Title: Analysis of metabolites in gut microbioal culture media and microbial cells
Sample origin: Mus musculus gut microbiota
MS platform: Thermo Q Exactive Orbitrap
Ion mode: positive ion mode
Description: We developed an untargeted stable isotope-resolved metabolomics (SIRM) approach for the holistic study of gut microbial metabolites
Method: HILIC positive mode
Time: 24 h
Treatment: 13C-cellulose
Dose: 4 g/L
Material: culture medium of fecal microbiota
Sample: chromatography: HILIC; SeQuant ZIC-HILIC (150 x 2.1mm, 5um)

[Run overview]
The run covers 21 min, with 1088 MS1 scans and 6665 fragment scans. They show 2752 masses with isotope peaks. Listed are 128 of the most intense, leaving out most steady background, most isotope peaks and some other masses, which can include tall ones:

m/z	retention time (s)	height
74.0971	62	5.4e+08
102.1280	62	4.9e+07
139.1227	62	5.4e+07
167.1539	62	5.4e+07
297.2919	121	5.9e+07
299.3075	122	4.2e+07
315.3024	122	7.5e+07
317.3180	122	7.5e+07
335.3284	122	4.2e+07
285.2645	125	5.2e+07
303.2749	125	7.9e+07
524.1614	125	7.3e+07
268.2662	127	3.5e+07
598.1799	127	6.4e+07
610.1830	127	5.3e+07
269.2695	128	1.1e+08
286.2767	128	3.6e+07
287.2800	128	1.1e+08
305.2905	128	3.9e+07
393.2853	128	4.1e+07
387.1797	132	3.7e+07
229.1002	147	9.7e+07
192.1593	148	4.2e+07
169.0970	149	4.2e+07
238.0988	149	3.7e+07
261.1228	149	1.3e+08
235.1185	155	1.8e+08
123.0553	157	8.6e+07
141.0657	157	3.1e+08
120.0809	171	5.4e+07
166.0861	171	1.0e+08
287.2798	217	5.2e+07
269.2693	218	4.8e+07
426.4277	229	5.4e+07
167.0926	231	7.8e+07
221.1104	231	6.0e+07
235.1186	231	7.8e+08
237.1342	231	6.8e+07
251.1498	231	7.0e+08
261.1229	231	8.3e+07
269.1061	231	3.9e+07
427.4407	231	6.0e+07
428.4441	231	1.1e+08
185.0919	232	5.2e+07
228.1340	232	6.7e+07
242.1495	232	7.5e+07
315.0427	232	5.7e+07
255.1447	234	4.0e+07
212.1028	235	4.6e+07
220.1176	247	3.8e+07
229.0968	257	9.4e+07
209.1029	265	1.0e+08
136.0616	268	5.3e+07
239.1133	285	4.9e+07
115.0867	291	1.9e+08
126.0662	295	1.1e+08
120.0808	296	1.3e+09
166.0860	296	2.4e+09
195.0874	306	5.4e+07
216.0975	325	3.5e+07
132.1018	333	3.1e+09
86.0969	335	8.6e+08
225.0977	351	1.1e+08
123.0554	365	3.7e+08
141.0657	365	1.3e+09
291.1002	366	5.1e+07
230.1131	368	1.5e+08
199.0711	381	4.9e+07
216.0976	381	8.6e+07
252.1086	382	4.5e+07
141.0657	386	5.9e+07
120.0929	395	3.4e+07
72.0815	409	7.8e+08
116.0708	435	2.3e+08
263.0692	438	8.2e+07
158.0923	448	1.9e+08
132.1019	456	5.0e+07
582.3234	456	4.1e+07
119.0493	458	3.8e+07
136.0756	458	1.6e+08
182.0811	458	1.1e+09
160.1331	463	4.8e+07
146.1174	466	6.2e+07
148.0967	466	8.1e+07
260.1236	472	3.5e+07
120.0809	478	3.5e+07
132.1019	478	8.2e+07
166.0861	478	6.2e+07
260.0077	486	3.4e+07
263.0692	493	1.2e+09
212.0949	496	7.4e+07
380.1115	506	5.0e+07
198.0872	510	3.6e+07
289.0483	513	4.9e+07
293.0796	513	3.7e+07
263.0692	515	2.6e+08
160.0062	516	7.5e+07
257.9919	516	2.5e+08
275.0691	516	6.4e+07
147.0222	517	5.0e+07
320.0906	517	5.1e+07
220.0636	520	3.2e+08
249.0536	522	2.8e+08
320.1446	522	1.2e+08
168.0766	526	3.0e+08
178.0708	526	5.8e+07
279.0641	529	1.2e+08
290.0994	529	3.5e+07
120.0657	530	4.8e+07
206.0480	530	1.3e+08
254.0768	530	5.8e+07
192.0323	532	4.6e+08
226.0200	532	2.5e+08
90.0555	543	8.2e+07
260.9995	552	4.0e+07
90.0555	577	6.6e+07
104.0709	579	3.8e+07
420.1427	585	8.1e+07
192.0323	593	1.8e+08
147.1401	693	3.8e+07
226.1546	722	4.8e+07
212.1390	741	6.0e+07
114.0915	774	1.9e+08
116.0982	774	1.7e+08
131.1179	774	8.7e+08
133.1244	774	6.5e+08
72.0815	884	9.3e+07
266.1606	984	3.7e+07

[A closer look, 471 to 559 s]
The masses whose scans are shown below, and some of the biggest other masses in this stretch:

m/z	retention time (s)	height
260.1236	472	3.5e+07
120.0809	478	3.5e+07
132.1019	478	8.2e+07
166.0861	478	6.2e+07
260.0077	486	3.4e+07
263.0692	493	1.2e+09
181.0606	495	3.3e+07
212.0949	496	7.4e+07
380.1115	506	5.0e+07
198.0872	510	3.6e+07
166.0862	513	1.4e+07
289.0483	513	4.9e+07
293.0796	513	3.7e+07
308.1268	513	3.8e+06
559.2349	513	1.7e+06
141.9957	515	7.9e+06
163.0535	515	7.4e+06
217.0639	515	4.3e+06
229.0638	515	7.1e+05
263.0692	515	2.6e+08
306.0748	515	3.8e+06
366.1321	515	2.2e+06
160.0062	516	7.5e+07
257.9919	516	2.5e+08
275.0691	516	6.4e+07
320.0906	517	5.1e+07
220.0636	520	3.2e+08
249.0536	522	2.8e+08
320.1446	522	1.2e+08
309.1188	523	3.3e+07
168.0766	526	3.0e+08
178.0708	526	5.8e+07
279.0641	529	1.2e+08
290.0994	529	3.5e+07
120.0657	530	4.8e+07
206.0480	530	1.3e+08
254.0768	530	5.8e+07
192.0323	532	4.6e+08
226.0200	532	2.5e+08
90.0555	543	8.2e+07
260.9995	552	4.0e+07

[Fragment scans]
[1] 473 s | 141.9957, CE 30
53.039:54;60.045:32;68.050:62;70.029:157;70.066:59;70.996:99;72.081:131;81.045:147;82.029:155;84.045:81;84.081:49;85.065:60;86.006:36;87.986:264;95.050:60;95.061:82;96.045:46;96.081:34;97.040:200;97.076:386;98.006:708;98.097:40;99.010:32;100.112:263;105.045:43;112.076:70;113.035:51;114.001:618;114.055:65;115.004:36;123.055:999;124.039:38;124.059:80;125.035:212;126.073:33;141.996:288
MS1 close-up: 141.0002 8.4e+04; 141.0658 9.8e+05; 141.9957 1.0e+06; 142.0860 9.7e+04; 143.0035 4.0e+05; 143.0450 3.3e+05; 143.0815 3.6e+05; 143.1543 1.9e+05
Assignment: Ion formula probably C5H4NO2S+.

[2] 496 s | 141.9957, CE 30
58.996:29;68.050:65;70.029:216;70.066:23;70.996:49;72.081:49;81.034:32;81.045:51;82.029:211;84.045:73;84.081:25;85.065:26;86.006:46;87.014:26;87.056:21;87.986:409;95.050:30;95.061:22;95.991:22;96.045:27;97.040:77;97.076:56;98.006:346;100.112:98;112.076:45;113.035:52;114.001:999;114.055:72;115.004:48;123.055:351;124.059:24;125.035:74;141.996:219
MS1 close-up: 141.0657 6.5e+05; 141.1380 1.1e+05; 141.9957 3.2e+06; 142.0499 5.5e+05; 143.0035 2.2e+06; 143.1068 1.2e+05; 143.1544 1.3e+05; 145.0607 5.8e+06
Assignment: Ion formula probably C5H4NO2S+.
Peaks: 70.029: C3H4NO+ (loss of C2OS); 70.996: C3H3S+ (loss of C2HNO2); 82.029: C4H4NO+ (loss of COS); 86.006: C3H4NS+ (loss of C2O2); 87.986: C2H2NOS+ (loss of C3H2O); 98.006: C4H4NS+ (loss of CO2); 114.001: C4H4NOS+ (loss of CO); 141.996: C5H4NO2S+ precursor

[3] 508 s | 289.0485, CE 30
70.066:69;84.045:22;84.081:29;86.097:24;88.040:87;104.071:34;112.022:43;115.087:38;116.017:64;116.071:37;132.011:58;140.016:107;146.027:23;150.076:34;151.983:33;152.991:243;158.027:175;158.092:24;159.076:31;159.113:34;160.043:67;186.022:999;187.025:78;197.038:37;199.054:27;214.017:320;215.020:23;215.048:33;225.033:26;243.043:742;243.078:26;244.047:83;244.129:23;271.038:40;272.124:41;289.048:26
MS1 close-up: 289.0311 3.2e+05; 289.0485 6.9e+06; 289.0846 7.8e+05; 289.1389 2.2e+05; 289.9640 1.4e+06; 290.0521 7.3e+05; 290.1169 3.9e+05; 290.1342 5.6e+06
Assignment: C10H13N2O6S+; most likely C10H12N2O6S as [M+H]+. No structure assigned. Likely class: Carboxylic acids and derivatives.
Peaks: 70.066: C4H8N+; 88.040: C3H6NO2+; 112.022: C5H6NS+; 116.017: C4H6NOS+; 132.011: C4H6NO2S+; 140.016: C6H6NOS+; 158.027: C6H8NO2S+; 160.043: C6H10NO2S+; 186.022: C7H8NO3S+; 214.017: C8H8NO4S+ (loss of C2H5NO2); 243.043: C9H11N2O4S+ (loss of CH2O2); 271.038: C10H11N2O5S+ (loss of H2O); 289.048: C10H13N2O6S+ precursor

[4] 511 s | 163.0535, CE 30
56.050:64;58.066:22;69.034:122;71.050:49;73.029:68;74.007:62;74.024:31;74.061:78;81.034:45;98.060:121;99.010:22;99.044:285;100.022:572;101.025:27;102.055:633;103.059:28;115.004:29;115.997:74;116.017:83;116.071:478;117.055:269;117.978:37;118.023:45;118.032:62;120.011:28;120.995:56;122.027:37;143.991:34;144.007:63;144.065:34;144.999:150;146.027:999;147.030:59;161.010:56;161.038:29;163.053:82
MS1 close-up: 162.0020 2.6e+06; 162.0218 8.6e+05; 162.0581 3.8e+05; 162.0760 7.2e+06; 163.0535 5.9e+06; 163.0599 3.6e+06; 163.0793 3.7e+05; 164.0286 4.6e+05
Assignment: Ion formula C5H11N2O2S+; adduct and structure open. Likely class: Carboxylic acids and derivatives.
Possible structures for C5H10N2O2S [M+H]+ (probability): 2-amino-3-(2-iminoethylsulfanyl)propanoic acid, N=CCSCC(N)C(=O)O (0.15); NCC1NC(C(=O)O)CS1 (in silico) (0.05); something else (0.80)
Peaks: 56.050: C3H6N+; 69.034: C4H5O+ (loss of CH6N2OS); 71.050: C4H7O+ (loss of CH4N2OS); 73.029: C3H5O2+ (loss of C2H6N2S); 74.007: C2H4NS+ (loss of C3H7NO2); 74.061: C3H8NO+ (loss of C2H3NOS); 81.034: C5H5O+; 98.060: C5H8NO+ (loss of H3NOS); 99.044: C5H7O2+ (loss of H4N2S); 100.022: C4H6NS+ (loss of CH5NO2); 102.055: C4H8NO2+ (loss of CH3NS); 116.017: C4H6NOS+ (loss of CH5NO); 116.071: C5H10NO2+ (loss of HNS); 118.032: C4H8NOS+ (loss of CH3NO); 146.027: C5H8NO2S+ (loss of NH3); 163.053: C5H11N2O2S+ precursor

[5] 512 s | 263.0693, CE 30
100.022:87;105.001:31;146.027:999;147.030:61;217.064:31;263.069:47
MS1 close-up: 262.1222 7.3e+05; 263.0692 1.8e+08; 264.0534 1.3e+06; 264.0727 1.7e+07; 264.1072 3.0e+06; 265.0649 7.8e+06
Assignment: Ion formula C9H15N2O5S+; adduct and structure open. Likely class: Carboxylic acids and derivatives.
Peaks: 100.022: C4H6NS+; 146.027: C5H8NO2S+; 263.069: C9H15N2O5S+ precursor

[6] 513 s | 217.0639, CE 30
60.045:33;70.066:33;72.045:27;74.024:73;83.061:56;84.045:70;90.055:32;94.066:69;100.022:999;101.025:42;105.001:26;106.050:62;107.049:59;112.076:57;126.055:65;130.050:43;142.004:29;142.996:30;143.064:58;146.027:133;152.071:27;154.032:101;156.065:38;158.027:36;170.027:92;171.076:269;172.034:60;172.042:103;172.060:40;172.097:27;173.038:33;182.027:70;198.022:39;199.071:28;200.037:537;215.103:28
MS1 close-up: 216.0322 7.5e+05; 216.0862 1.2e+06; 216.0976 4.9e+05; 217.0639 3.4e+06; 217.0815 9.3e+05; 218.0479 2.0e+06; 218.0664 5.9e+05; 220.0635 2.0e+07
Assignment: C8H13N2O3S+; most likely C8H12N2O3S as [M+H]+. No structure assigned.
Peaks: 74.024: C2H4NO2+; 83.061: C4H7N2+; 84.045: C4H6NO+; 94.066: C6H8N+; 100.022: C4H6NS+; 106.050: C3H8NO3+; 107.049: C7H7O+; 112.076: C6H10NO+; 126.055: C6H8NO2+ (loss of C2H5NOS); 130.050: C5H8NO3+ (loss of C3H5NS); 143.064: C6H11N2S+ (loss of C2H2O3); 146.027: C5H8NO2S+ (loss of C3H5NO); 154.032: C7H8NOS+ (loss of CH5NO2); 170.027: C7H8NO2S+ (loss of CH5NO); 171.076: C7H11N2O3+ (loss of CH2S); 172.042: C7H10NO2S+ (loss of CH3NO); 182.027: C8H8NO2S+ (loss of H2O + NH3); 200.037: C8H10NO3S+ (loss of NH3)

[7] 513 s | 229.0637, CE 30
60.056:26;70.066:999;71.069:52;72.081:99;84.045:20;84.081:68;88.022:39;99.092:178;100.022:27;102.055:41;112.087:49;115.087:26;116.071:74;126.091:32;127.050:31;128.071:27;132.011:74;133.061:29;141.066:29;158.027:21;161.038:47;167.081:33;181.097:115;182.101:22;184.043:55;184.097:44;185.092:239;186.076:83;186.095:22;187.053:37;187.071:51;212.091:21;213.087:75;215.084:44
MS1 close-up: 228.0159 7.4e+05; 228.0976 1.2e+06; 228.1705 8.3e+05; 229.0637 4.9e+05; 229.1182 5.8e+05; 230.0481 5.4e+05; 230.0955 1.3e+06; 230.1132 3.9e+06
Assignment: By mass alone: 116.071 C5H10NO2+, 99.092 C5H11N2+, 84.081 C5H10N+, 72.081 C4H10N+, 70.066 C4H8N+. Commonly read as 70.066 (proline immonium), though other structures fit. No formula scored well. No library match. The spectrum may be mixed.

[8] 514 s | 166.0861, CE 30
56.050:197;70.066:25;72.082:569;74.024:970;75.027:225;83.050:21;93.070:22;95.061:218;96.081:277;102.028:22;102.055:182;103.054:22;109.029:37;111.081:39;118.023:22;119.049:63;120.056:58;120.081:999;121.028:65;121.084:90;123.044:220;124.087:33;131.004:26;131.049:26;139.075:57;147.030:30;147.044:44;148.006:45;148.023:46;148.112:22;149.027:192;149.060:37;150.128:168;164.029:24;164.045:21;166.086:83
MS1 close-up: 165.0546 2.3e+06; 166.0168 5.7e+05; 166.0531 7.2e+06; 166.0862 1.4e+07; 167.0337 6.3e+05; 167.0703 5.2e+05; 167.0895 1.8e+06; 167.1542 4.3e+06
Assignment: Ion formula C9H12NO2+; adduct and structure open.
Possible structures for C9H11NO2 [M+H]+ (probability): Phenylalanine, NC(Cc1ccccc1)C(=O)O (0.25); something else (0.75)
Peaks: 56.050: C3H6N+; 74.024: C2H4NO2+ (loss of C7H8); 96.081: C6H10N+ (loss of C3H2O2); 102.055: C4H8NO2+ (loss of C5H4); 119.049: C8H7O+ (loss of CH5NO); 120.081: C8H10N+ (loss of CH2O2); 121.028: C7H5O2+ (loss of C2H7N); 123.044: C7H7O2+ (loss of C2H5N); 139.075: C8H11O2+ (loss of HCN); 166.086: C9H12NO2+ precursor

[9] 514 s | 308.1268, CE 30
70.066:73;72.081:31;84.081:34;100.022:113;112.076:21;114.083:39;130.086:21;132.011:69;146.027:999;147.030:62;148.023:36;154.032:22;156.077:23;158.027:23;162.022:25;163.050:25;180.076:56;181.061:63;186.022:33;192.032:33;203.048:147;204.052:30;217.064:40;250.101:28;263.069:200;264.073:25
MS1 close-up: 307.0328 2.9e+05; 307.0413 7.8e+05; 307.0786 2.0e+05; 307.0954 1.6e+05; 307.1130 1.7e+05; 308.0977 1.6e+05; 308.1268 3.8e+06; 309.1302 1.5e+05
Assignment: Neutral losses: C2H7N to 263.069. Candidate ion formulas, none certain: C11H22N3O5S+ 0.55. If right, neutral C11H21N3O5S, [M+H]+. If C11H22N3O5S+: fragment formulas: 263.069 C9H15N2O5S+, 203.048 C7H11N2O3S+, 181.061 C8H9N2O3+, 180.076 C8H10N3O2+, 146.027 C5H8NO2S+, 132.011 C4H6NO2S+, 100.022 C4H6NS+, 70.066 C4H8N+. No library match.

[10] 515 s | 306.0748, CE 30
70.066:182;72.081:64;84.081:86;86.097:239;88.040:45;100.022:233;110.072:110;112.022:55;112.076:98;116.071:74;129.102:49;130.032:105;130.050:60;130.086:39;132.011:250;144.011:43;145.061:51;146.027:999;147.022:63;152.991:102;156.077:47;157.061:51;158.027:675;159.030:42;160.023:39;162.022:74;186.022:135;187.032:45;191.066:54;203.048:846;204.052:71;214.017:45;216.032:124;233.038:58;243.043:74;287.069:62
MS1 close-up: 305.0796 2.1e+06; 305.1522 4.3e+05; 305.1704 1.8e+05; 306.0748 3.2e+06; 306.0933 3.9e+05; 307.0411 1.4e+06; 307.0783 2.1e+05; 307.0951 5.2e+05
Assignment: Comes out with scan 3, and the two masses fit one molecule, C10H12N2O6S, as [M+H]+ there and [M+NH4]+ here. The ion is then C10H16N3O6S+.
Peaks: 70.066: C4H8N+; 72.081: C4H10N+; 84.081: C5H10N+; 86.097: C5H12N+; 88.040: C3H6NO2+; 100.022: C4H6NS+; 110.072: C5H8N3+; 112.022: C5H6NS+; 112.076: C6H10NO+; 116.071: C5H10NO2+; 129.102: C6H13N2O+; 130.032: C5H8NOS+; 130.050: C5H8NO3+; 132.011: C4H6NO2S+; 144.011: C5H6NO2S+; 145.061: C5H9N2O3+; 146.027: C5H8NO2S+; 147.022: C4H7N2O2S+; 156.077: C6H10N3O2+; 157.061: C6H9N2O3+; 158.027: C6H8NO2S+; 162.022: C5H8NO3S+; 186.022: C7H8NO3S+; 191.066: C6H11N2O5+; 203.048: C7H11N2O3S+; 214.017: C8H8NO4S+ (loss of C2H8N2O2); 216.032: C8H10NO4S+ (loss of C2H6N2O2); 243.043: C9H11N2O4S+ (loss of CH5NO2)

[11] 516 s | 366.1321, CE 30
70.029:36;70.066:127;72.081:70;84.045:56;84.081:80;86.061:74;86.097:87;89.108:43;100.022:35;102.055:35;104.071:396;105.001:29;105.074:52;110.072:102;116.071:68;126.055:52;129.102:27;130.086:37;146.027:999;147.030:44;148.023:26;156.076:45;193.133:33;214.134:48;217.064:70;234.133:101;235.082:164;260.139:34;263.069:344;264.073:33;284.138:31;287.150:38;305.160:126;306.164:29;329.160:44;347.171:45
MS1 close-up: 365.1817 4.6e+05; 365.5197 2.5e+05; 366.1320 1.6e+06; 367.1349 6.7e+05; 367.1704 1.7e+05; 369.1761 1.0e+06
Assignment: By mass alone: 126.055 C6H8NO2+, 116.071 C5H10NO2+, 110.072 C5H8N3+, 104.071 C4H10NO2+, 86.097 C5H12N+, 86.061 C4H8NO+, 84.081 C5H10N+, 84.045 C4H6NO+, 72.081 C4H10N+, 70.066 C4H8N+. No formula scored well. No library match.

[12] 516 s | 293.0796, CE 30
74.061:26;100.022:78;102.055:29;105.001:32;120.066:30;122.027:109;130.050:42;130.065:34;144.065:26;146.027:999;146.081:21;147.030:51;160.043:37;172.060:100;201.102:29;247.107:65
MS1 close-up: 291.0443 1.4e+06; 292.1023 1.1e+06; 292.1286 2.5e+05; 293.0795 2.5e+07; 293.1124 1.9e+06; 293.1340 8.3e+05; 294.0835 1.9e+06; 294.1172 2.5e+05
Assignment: C10H17N2O6S+; most likely C10H16N2O6S as [M+H]+. No structure assigned. Likely class: Carboxylic acids and derivatives.
Peaks: 100.022: C4H6NS+; 122.027: C3H8NO2S+; 130.050: C5H8NO3+; 146.027: C5H8NO2S+; 172.060: C7H10NO4+

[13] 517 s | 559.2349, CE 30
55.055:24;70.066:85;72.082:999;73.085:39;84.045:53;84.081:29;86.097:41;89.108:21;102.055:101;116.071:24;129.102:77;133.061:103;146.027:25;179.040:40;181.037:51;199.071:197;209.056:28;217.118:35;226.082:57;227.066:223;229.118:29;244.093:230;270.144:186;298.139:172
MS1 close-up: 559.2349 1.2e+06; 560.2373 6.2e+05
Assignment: By mass alone: 129.102 C6H13N2O+, 102.055 C4H8NO2+, 84.045 C4H6NO+, 72.082 C4H10N+, 70.066 C4H8N+. No formula scored well. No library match.

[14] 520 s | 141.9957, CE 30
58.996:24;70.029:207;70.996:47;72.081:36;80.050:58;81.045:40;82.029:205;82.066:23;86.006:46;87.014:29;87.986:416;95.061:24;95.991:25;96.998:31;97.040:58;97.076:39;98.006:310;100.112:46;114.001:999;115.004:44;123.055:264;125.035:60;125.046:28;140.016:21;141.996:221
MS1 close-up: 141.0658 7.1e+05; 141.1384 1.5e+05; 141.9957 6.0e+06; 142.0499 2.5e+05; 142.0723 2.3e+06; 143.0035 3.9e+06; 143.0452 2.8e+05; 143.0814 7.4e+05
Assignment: Ion formula probably C5H4NO2S+.
Peaks: 70.029: C3H4NO+ (loss of C2OS); 70.996: C3H3S+ (loss of C2HNO2); 82.029: C4H4NO+ (loss of COS); 86.006: C3H4NS+ (loss of C2O2); 87.986: C2H2NOS+ (loss of C3H2O); 98.006: C4H4NS+ (loss of CO2); 114.001: C4H4NOS+ (loss of CO); 141.996: C5H4NO2S+ precursor

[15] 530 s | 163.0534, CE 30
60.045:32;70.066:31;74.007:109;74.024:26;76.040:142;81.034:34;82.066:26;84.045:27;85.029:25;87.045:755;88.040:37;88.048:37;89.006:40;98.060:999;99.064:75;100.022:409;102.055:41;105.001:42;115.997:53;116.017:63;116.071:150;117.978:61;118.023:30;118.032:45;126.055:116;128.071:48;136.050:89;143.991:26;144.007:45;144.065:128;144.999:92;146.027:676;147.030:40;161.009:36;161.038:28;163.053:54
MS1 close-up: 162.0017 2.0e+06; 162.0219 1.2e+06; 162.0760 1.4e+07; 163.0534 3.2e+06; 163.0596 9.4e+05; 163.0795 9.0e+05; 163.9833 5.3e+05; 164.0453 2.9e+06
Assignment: Ion formula C5H11N2O2S+; adduct and structure open. Likely class: Carboxylic acids and derivatives.
Possible structures for C5H10N2O2S [M+H]+ (probability): 2-amino-3-(2-iminoethylsulfanyl)propanoic acid, N=CCSCC(N)C(=O)O (0.10); something else (0.90)
Peaks: 74.007: C2H4NS+ (loss of C3H7NO2); 76.040: C2H6NO2+ (loss of C3H5NS); 87.045: C4H7O2+ (loss of CH4N2S); 89.006: C3H5OS+ (loss of C2H6N2O); 98.060: C5H8NO+ (loss of H3NOS); 100.022: C4H6NS+ (loss of CH5NO2); 102.055: C4H8NO2+ (loss of CH3NS); 105.001: C3H5O2S+ (loss of C2H6N2); 116.017: C4H6NOS+ (loss of CH5NO); 116.071: C5H10NO2+ (loss of HNS); 118.032: C4H8NOS+ (loss of CH3NO); 146.027: C5H8NO2S+ (loss of NH3); 163.053: C5H11N2O2S+ precursor

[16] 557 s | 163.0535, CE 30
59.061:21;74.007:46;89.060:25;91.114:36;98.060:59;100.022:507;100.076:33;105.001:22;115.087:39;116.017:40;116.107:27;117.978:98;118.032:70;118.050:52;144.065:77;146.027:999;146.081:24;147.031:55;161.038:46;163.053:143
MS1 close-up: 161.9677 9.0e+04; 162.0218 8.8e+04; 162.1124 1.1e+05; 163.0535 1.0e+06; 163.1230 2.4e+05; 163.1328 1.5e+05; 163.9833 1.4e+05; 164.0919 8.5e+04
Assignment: Ion formula C5H11N2O2S+; adduct and structure open. Likely class: Carboxylic acids and derivatives.
Possible structures for C5H10N2O2S [M+H]+ (probability): 2-amino-3-(2-iminoethylsulfanyl)propanoic acid, N=CCSCC(N)C(=O)O (0.20); NCC1NC(C(=O)O)CS1 (in silico) (0.13); something else (0.67)
Peaks: 74.007: C2H4NS+ (loss of C3H7NO2); 98.060: C5H8NO+ (loss of H3NOS); 100.022: C4H6NS+ (loss of CH5NO2); 116.017: C4H6NOS+ (loss of CH5NO); 118.032: C4H8NOS+ (loss of CH3NO); 146.027: C5H8NO2S+ (loss of NH3); 163.053: C5H11N2O2S+ precursor

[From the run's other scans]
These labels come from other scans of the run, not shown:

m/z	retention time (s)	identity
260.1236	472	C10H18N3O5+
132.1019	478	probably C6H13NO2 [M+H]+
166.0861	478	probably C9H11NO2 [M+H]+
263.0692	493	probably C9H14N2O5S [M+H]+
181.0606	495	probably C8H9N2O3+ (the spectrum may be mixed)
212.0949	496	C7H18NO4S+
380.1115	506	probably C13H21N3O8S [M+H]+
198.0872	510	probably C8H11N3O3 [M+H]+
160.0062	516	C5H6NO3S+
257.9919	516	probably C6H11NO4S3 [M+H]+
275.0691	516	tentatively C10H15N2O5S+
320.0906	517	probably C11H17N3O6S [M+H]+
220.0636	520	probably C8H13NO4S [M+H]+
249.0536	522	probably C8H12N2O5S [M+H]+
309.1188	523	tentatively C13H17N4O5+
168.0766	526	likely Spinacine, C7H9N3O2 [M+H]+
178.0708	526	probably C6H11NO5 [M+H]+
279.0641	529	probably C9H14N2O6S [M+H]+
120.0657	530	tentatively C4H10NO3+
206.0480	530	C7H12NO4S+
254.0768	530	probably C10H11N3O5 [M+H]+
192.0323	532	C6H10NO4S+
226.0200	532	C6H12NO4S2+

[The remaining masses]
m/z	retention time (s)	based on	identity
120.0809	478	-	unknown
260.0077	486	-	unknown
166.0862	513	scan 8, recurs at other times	C9H12NO2+ (perhaps background, or a peak's tail)
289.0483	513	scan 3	probably C10H12N2O6S [M+H]+
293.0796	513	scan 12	probably C10H16N2O6S [M+H]+
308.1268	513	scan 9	unknown
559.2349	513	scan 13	unknown
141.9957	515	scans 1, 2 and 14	tentatively C5H4NO2S+
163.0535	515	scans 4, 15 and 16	C5H11N2O2S+
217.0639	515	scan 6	probably C8H12N2O3S [M+H]+
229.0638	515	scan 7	unknown
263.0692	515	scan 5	C9H15N2O5S+
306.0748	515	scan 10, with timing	probably [M+NH4]+ of the molecule that gives 289.0483 (C10H12N2O6S)
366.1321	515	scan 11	unknown
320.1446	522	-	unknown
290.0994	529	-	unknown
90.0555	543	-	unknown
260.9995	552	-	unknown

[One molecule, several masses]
- At 513 s, 2 masses probably come from one molecule, C10H12N2O6S: 289.0483 [M+H]+ and 306.0748 [M+NH4]+.